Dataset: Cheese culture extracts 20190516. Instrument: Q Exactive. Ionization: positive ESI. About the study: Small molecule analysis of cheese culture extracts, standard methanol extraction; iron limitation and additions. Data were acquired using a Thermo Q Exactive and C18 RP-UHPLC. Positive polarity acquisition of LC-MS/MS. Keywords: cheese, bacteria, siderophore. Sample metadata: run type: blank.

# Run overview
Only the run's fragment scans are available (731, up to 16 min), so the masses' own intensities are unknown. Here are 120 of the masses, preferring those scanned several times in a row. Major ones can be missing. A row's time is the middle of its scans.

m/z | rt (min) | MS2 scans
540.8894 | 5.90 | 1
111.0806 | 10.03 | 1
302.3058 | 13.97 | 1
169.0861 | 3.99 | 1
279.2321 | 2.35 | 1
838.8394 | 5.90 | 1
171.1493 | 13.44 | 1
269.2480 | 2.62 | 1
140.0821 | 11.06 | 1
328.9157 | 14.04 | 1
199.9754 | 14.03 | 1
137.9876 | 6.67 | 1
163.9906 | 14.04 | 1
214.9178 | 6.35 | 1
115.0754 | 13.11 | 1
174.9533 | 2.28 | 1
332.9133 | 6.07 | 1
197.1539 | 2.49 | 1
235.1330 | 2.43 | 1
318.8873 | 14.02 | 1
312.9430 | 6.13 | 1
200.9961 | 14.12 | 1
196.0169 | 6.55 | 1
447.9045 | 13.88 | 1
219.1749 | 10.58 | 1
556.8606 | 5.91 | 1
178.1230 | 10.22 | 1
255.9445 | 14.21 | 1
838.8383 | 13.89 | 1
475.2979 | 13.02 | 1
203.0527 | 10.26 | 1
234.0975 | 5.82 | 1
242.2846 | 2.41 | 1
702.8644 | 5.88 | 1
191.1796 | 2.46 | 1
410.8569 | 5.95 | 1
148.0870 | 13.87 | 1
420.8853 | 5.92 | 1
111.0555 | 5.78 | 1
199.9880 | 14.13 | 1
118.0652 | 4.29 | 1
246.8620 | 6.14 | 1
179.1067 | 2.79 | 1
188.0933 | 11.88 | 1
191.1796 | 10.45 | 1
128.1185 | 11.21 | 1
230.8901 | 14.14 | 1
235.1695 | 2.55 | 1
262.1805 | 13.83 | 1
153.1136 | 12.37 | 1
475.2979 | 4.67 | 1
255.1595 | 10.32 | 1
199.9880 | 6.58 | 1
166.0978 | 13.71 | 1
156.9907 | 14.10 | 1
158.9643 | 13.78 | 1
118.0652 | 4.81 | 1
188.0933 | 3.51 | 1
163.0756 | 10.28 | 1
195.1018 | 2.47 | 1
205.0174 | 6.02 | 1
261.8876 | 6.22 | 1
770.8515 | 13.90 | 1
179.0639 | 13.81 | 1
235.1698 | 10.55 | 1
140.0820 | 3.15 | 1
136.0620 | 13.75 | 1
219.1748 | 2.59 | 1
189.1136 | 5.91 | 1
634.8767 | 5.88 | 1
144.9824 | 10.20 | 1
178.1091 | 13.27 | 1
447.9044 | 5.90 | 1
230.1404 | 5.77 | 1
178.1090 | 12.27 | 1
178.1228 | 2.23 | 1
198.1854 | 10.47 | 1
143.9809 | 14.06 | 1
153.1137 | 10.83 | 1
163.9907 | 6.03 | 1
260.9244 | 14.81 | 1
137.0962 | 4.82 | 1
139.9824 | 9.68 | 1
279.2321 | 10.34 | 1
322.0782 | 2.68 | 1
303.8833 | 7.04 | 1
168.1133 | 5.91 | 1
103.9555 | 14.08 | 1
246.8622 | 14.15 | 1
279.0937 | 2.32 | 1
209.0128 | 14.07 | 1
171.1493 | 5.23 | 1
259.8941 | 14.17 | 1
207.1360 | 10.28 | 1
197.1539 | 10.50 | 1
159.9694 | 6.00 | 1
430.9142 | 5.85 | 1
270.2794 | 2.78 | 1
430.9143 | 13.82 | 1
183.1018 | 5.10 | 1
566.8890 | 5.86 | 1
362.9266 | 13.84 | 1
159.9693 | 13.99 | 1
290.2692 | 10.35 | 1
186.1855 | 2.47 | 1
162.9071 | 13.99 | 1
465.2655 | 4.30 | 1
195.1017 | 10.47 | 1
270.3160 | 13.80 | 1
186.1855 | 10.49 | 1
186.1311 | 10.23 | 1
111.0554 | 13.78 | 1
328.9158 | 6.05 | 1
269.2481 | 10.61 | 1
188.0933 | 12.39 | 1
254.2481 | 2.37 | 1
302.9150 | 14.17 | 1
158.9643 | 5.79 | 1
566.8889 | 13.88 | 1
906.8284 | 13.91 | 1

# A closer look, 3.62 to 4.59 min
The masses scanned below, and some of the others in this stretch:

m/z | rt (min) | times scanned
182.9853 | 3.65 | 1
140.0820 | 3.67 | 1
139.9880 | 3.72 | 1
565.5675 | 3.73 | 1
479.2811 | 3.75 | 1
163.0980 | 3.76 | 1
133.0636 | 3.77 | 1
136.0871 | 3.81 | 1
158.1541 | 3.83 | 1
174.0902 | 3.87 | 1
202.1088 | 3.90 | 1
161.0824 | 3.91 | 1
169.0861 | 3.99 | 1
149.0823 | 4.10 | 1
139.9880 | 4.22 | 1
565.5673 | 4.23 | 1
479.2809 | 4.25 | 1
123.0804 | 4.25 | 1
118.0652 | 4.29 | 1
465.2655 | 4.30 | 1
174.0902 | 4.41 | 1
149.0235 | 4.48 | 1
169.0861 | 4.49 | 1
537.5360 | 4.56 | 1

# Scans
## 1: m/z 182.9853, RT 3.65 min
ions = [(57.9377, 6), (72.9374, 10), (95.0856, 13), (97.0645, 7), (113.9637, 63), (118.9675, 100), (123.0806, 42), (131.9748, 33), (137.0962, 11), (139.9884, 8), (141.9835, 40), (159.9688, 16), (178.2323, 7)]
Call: Likely inorganic or metal-containing ion.

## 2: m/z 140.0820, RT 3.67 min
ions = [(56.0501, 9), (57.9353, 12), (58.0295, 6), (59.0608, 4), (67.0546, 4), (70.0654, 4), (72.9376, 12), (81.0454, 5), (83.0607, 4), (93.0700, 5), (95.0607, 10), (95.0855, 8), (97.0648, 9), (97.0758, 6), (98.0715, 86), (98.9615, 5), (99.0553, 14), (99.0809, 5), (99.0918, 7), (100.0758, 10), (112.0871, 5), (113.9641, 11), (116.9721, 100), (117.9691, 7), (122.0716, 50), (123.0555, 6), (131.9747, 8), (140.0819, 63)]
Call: C6H10N3O+; most likely C6H9N3O as [M+H]+. No structure assigned.
Peak assignments:
56.0501 C3H6N+ loss of C3H4N2O
58.0295 C2H4NO+ loss of C4H6N2
59.0608 C2H7N2+ loss of C4H3NO
81.0454 C4H5N2+ loss of C2H5NO
83.0607 C4H7N2+ loss of C2H3NO
95.0607 C5H7N2+ loss of CH3NO
97.0758 C5H9N2+ loss of HNCO
98.0715 C4H8N3+ loss of C2H2O
99.0553 C4H7N2O+ loss of C2H3N
100.0758 C5H10NO+ loss of CN2
112.0871 C5H10N3+ loss of CO
122.0716 C6H8N3+ loss of H2O
123.0555 C6H7N2O+ loss of NH3
140.0819 C6H10N3O+ (precursor)

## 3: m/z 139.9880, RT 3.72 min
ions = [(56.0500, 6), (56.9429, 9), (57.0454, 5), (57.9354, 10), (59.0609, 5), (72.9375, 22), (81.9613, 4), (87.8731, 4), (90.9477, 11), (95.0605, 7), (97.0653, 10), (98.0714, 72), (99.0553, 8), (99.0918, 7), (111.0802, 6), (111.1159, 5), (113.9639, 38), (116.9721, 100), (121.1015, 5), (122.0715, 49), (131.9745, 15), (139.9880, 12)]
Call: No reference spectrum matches. Formula: undetermined.

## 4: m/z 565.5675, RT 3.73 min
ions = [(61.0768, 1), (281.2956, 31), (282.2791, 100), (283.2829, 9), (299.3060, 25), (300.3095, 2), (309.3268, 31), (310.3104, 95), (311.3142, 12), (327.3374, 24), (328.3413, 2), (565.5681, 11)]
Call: Tentatively N-[2-(hexadecanoylamino)ethyl]octadecanamide, CCCCCCCCCCCCCCCCCC(=O)NCCNC(=O)CCCCCCCCCCCCCCC or a related isomer (C36H72N2O2, [M+H]+).
Chance of each structure for C36H72N2O2 [M+H]+:
N-[2-(hexadecanoylamino)ethyl]octadecanamide, CCCCCCCCCCCCCCCCCC(=O)NCCNC(=O)CCCCCCCCCCCCCCC 43%
not listed 57%
Peak assignments:
281.2956 C18H37N2+
282.2791 C18H36NO+
299.3060 C18H39N2O+
309.3268 C20H41N2+
310.3104 C20H40NO+
327.3374 C20H43N2O+
565.5681 C36H73N2O2+ (precursor)

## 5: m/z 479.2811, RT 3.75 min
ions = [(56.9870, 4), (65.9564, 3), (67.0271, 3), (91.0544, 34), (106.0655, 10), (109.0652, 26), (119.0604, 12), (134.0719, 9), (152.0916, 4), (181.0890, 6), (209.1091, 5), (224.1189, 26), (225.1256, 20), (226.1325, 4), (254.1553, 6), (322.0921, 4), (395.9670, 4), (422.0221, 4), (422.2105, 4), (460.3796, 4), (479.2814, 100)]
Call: C31H35N4O+; most likely C31H34N4O as [M+H]+. No structure assigned.
Peak assignments:
91.0544 C7H7+
106.0655 C7H8N+
109.0652 C7H9O+
119.0604 C7H7N2+
134.0719 C7H8N3+
181.0890 C13H11N+•
224.1189 C14H14N3+
225.1256 C14H15N3+•
254.1553 C17H20NO+
422.2105 C27H26N4O+•
479.2814 C31H35N4O+ (precursor)

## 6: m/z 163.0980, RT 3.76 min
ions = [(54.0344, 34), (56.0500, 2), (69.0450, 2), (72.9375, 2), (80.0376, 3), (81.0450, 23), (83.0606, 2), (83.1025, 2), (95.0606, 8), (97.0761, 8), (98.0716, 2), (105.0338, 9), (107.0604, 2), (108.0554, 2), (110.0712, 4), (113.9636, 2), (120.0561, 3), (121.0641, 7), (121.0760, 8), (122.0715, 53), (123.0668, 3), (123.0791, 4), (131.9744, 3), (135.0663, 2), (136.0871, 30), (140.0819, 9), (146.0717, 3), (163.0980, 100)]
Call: Ion formula C8H11N4+; adduct and structure open.
Peak assignments:
54.0344 C3H4N+
81.0450 C4H5N2+ loss of C4H6N2
95.0606 C5H7N2+ loss of C3H4N2
97.0761 C5H9N2+ loss of C3H2N2
98.0716 C4H8N3+ loss of C4H3N
110.0712 C5H8N3+ loss of C3H3N
120.0561 C6H6N3+ loss of C2H5N
121.0641 C6H7N3+•
121.0760 C7H9N2+ loss of CH2N2
122.0715 C6H8N3+ loss of C2H3N
123.0668 C5H7N4+ loss of C3H4
136.0871 C7H10N3+ loss of HCN
146.0717 C8H8N3+ loss of NH3
163.0980 C8H11N4+ (precursor)

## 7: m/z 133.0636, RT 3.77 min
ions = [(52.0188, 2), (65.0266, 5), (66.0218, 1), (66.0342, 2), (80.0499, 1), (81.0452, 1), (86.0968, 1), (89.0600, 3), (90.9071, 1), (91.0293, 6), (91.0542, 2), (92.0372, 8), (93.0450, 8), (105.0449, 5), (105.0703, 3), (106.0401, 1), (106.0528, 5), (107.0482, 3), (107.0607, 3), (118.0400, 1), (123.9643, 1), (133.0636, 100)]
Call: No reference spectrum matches. Formula: undetermined. Losses from the precursor: HCN to 106.0528. Fragments with one fitting formula: 118.0400 C6H4N3+, 106.0401 C5H4N3+, 105.0703 C8H9+, 105.0449 C6H5N2+, 93.0450 C5H5N2+, 91.0542 C7H7+, 91.0293 C5H3N2+, 66.0342 C4H4N+. Possible markers: 91.0542 (benzyl or tropylium).

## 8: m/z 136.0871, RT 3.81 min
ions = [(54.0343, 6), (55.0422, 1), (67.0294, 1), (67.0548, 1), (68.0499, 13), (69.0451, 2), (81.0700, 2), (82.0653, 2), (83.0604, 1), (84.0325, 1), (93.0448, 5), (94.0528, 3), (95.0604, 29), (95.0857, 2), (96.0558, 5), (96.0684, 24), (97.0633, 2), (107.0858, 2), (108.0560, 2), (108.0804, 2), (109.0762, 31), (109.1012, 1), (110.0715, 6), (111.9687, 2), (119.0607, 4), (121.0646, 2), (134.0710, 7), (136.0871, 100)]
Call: Ion formula C7H10N3+; adduct and structure open.
Peak assignments:
54.0343 C3H4N+ loss of C4H6N2
67.0294 C3H3N2+ loss of C4H7N
67.0548 C5H7+ loss of C2H3N3
68.0499 C4H6N+ loss of C3H4N2
69.0451 C3H5N2+ loss of C4H5N
81.0700 C6H9+ loss of CHN3
82.0653 C5H8N+ loss of C2H2N2
83.0604 C4H7N2+ loss of C3H3N
93.0448 C5H5N2+ loss of C2H5N
95.0604 C5H7N2+ loss of C2H3N
96.0558 C4H6N3+ loss of C3H4
108.0560 C5H6N3+ loss of C2H4
109.0762 C6H9N2+ loss of HCN
110.0715 C5H8N3+ loss of C2H2
119.0607 C7H7N2+ loss of NH3
136.0871 C7H10N3+ (precursor)

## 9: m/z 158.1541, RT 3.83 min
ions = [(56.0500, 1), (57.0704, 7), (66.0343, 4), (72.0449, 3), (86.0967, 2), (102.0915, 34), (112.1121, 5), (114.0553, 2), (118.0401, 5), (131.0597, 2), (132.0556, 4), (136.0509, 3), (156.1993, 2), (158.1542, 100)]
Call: C9H20NO+; most likely C9H19NO as [M+H]+. No structure assigned.
Chance of each structure for C9H19NO [M+H]+:
N,N-dibutylformamide, CCCCN(C=O)CCCC 12%
not listed 88%
Peak assignments:
56.0500 C3H6N+
57.0704 C4H9+
72.0449 C3H6NO+ loss of C6H14
86.0967 C5H12N+ loss of C4H8O
102.0915 C5H12NO+ loss of C4H8
112.1121 C7H14N+ loss of C2H6O
158.1542 C9H20NO+ (precursor)

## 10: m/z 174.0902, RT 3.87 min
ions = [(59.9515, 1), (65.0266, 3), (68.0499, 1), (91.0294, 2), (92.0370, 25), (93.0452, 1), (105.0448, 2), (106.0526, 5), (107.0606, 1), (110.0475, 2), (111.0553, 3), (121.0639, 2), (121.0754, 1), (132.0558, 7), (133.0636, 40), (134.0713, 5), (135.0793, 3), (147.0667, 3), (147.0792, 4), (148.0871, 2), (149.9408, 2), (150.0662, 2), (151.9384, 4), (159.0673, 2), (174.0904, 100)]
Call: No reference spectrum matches. Formula: undetermined. Losses from the precursor: HCN to 147.0792. Fragments with one fitting formula: 147.0667 C7H7N4+, 134.0713 C7H8N3+, 132.0558 C7H6N3+.

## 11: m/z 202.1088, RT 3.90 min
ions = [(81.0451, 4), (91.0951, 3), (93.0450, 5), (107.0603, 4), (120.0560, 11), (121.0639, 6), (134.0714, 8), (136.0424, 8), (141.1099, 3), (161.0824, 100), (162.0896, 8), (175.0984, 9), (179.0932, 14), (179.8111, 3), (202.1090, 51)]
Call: Ion formula C10H12N5+; adduct and structure open.
Peak assignments:
81.0451 C4H5N2+
93.0450 C5H5N2+
120.0560 C6H6N3+ loss of C4H6N2
134.0714 C7H8N3+ loss of C3H4N2
161.0824 C8H9N4+ loss of C2H3N
175.0984 C9H11N4+ loss of HCN
202.1090 C10H12N5+ (precursor)

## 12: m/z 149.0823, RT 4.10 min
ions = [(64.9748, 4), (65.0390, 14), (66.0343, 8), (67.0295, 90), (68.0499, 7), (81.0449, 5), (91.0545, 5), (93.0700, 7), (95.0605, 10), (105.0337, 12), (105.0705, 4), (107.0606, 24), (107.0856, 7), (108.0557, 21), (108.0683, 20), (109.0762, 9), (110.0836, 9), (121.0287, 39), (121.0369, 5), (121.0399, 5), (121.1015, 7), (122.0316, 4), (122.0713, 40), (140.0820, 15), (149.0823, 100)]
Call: C7H9N4+; most likely C7H8N4 as [M+H]+. No structure assigned.
Chance of each structure for C7H8N4 [M+H]+:
(2,6-dimethylpyrimidin-4-yl)cyanamide, Cc1cc(NC#N)nc(C)n1 7%
5,7-dimethyl-[1,2,4]triazolo[1,5-a]pyrimidine, Cc1cc(C)n2ncnc2n1 7%
5,7-dimethyl-[1,2,4]triazolo[4,3-c]pyrimidine, Cc1cc2nncn2c(C)n1 5%
5,7-Dimethyl-[1,2,4]triazolo[4,3-a]pyrimidine, Cc1cc(C)n2cnnc2n1 3%
not listed 78%
Peak assignments:
65.0390 C5H5+ loss of C2H4N4
66.0343 C4H4N+ loss of C3H5N3
67.0295 C3H3N2+ loss of C4H6N2
68.0499 C4H6N+ loss of C3H3N3
81.0449 C4H5N2+ loss of C3H4N2
95.0605 C5H7N2+ loss of C2H2N2
107.0606 C6H7N2+ loss of CH2N2
108.0557 C5H6N3+ loss of C2H3N
108.0683 C6H8N2+•
109.0762 C6H9N2+ loss of CN2
122.0713 C6H8N3+ loss of HCN
149.0823 C7H9N4+ (precursor)

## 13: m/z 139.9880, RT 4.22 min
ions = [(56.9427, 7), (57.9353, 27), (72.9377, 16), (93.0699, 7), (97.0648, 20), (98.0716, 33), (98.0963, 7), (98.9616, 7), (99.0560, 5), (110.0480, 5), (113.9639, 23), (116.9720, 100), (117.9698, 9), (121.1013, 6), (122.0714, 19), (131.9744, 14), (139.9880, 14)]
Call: Likely inorganic or metal-containing ion.

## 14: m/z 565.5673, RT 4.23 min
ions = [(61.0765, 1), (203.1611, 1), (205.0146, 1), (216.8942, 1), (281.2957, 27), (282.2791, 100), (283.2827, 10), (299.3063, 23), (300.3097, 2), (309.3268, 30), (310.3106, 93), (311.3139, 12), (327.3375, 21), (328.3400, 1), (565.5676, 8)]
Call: Tentatively N-[2-(hexadecanoylamino)ethyl]octadecanamide, CCCCCCCCCCCCCCCCCC(=O)NCCNC(=O)CCCCCCCCCCCCCCC or a related isomer (C36H72N2O2, [M+H]+).
Chance of each structure for C36H72N2O2 [M+H]+:
N-[2-(hexadecanoylamino)ethyl]octadecanamide, CCCCCCCCCCCCCCCCCC(=O)NCCNC(=O)CCCCCCCCCCCCCCC 43%
not listed 57%
Peak assignments:
281.2957 C18H37N2+
282.2791 C18H36NO+
299.3063 C18H39N2O+
309.3268 C20H41N2+
310.3106 C20H40NO+
327.3375 C20H43N2O+
565.5676 C36H73N2O2+ (precursor)

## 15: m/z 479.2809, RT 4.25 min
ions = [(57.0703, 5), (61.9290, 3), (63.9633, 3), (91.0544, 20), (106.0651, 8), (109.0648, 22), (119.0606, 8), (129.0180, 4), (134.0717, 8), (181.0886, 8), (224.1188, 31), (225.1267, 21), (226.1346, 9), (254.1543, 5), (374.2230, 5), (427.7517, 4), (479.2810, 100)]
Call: C31H35N4O+; most likely C31H34N4O as [M+H]+. No structure assigned.
Peak assignments:
57.0703 C4H9+
91.0544 C7H7+
106.0651 C7H8N+
109.0648 C7H9O+
119.0606 C7H7N2+
134.0717 C7H8N3+
181.0886 C13H11N+•
224.1188 C14H14N3+
225.1267 C14H15N3+•
226.1346 C14H16N3+
254.1543 C17H20NO+
374.2230 C24H28N3O+
479.2810 C31H35N4O+ (precursor)

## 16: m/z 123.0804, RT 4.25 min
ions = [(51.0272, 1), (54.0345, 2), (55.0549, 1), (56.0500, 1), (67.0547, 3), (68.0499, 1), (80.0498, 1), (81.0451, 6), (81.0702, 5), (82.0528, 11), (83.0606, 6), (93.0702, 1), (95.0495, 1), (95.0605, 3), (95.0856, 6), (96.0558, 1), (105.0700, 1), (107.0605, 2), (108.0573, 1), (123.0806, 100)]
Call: Ion formula C8H11O+; adduct and structure open.

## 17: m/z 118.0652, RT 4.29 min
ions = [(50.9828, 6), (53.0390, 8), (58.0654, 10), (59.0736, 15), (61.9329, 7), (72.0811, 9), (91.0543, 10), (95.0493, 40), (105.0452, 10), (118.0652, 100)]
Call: Ion formula C8H8N+; adduct and structure open.

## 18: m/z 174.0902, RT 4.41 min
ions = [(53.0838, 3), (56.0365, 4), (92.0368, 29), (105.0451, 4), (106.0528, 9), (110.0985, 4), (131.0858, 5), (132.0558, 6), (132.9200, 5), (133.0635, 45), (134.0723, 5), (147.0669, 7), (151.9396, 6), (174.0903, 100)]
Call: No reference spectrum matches. Formula: undetermined. Fragments with one fitting formula: 147.0669 C7H7N4+, 132.0558 C7H6N3+, 131.0858 C10H11+, 105.0451 C6H5N2+.

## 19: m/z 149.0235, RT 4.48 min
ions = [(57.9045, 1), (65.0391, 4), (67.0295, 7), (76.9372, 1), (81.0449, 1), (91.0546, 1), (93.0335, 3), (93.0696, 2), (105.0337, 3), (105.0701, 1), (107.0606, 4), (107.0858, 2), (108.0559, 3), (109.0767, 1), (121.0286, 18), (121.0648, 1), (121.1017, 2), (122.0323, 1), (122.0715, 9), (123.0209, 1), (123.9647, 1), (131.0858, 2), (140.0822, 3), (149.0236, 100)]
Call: Ion formula C8H5O3+; adduct and structure open.

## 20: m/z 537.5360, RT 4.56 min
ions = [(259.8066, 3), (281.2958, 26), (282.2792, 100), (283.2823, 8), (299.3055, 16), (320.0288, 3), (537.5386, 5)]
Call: Tentatively N-[2-(hexadecanoylamino)ethyl]hexadecanamide, CCCCCCCCCCCCCCCC(=O)NCCNC(=O)CCCCCCCCCCCCCCC or a related isomer (C34H68N2O2, [M+H]+). Class: Fatty Acyls.
Chance of each structure for C34H68N2O2 [M+H]+:
N-[2-(hexadecanoylamino)ethyl]hexadecanamide, CCCCCCCCCCCCCCCC(=O)NCCNC(=O)CCCCCCCCCCCCCCC 40%
not listed 60%
Peak assignments:
281.2958 C18H37N2+
282.2792 C18H36NO+
299.3055 C18H39N2O+
537.5386 C34H69N2O2+ (precursor)

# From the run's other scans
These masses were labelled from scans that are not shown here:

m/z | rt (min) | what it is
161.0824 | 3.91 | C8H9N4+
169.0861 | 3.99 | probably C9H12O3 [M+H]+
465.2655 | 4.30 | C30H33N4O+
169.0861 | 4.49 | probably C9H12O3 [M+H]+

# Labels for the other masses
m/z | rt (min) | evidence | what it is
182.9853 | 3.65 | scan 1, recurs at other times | probably an inorganic or metal-containing ion (perhaps background, or a peak's tail)
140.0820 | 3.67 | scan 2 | probably C6H9N3O [M+H]+
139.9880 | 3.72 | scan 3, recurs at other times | unknown (perhaps background, or a peak's tail)
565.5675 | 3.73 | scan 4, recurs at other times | tentatively N-[2-(hexadecanoylamino)ethyl]octadecanamide or an isomer, C36H72N2O2 [M+H]+, usually a lab contaminant (perhaps background, or a peak's tail)
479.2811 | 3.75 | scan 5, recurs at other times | probably C31H34N4O [M+H]+ (perhaps background, or a peak's tail)
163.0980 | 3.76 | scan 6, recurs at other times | C8H11N4+ (perhaps background, or a peak's tail)
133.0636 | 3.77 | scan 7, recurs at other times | unknown (perhaps background, or a peak's tail)
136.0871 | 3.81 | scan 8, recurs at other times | C7H10N3+ (perhaps background, or a peak's tail)
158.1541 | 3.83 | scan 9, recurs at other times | probably C9H19NO [M+H]+ (perhaps background, or a peak's tail)
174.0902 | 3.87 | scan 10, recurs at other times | unknown (perhaps background, or a peak's tail)
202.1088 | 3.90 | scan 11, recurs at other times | C10H12N5+ (perhaps background, or a peak's tail)
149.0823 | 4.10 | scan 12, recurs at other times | probably C7H8N4 [M+H]+ (perhaps background, or a peak's tail)
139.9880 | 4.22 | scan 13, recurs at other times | probably an inorganic or metal-containing ion (perhaps background, or a peak's tail)
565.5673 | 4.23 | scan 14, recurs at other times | tentatively N-[2-(hexadecanoylamino)ethyl]octadecanamide or an isomer, C36H72N2O2 [M+H]+, usually a lab contaminant (perhaps background, or a peak's tail)
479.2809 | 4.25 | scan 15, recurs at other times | probably C31H34N4O [M+H]+ (perhaps background, or a peak's tail)
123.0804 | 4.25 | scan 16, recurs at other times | probably C8H11O+ (perhaps background, or a peak's tail)
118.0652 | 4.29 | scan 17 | probably C8H8N+
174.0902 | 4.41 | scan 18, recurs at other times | unknown (perhaps background, or a peak's tail)
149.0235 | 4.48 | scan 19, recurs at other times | probably C8H5O3+ (perhaps background, or a peak's tail)
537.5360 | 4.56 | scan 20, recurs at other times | tentatively N-[2-(hexadecanoylamino)ethyl]hexadecanamide or an isomer, C34H68N2O2 [M+H]+, usually a lab contaminant (perhaps background, or a peak's tail)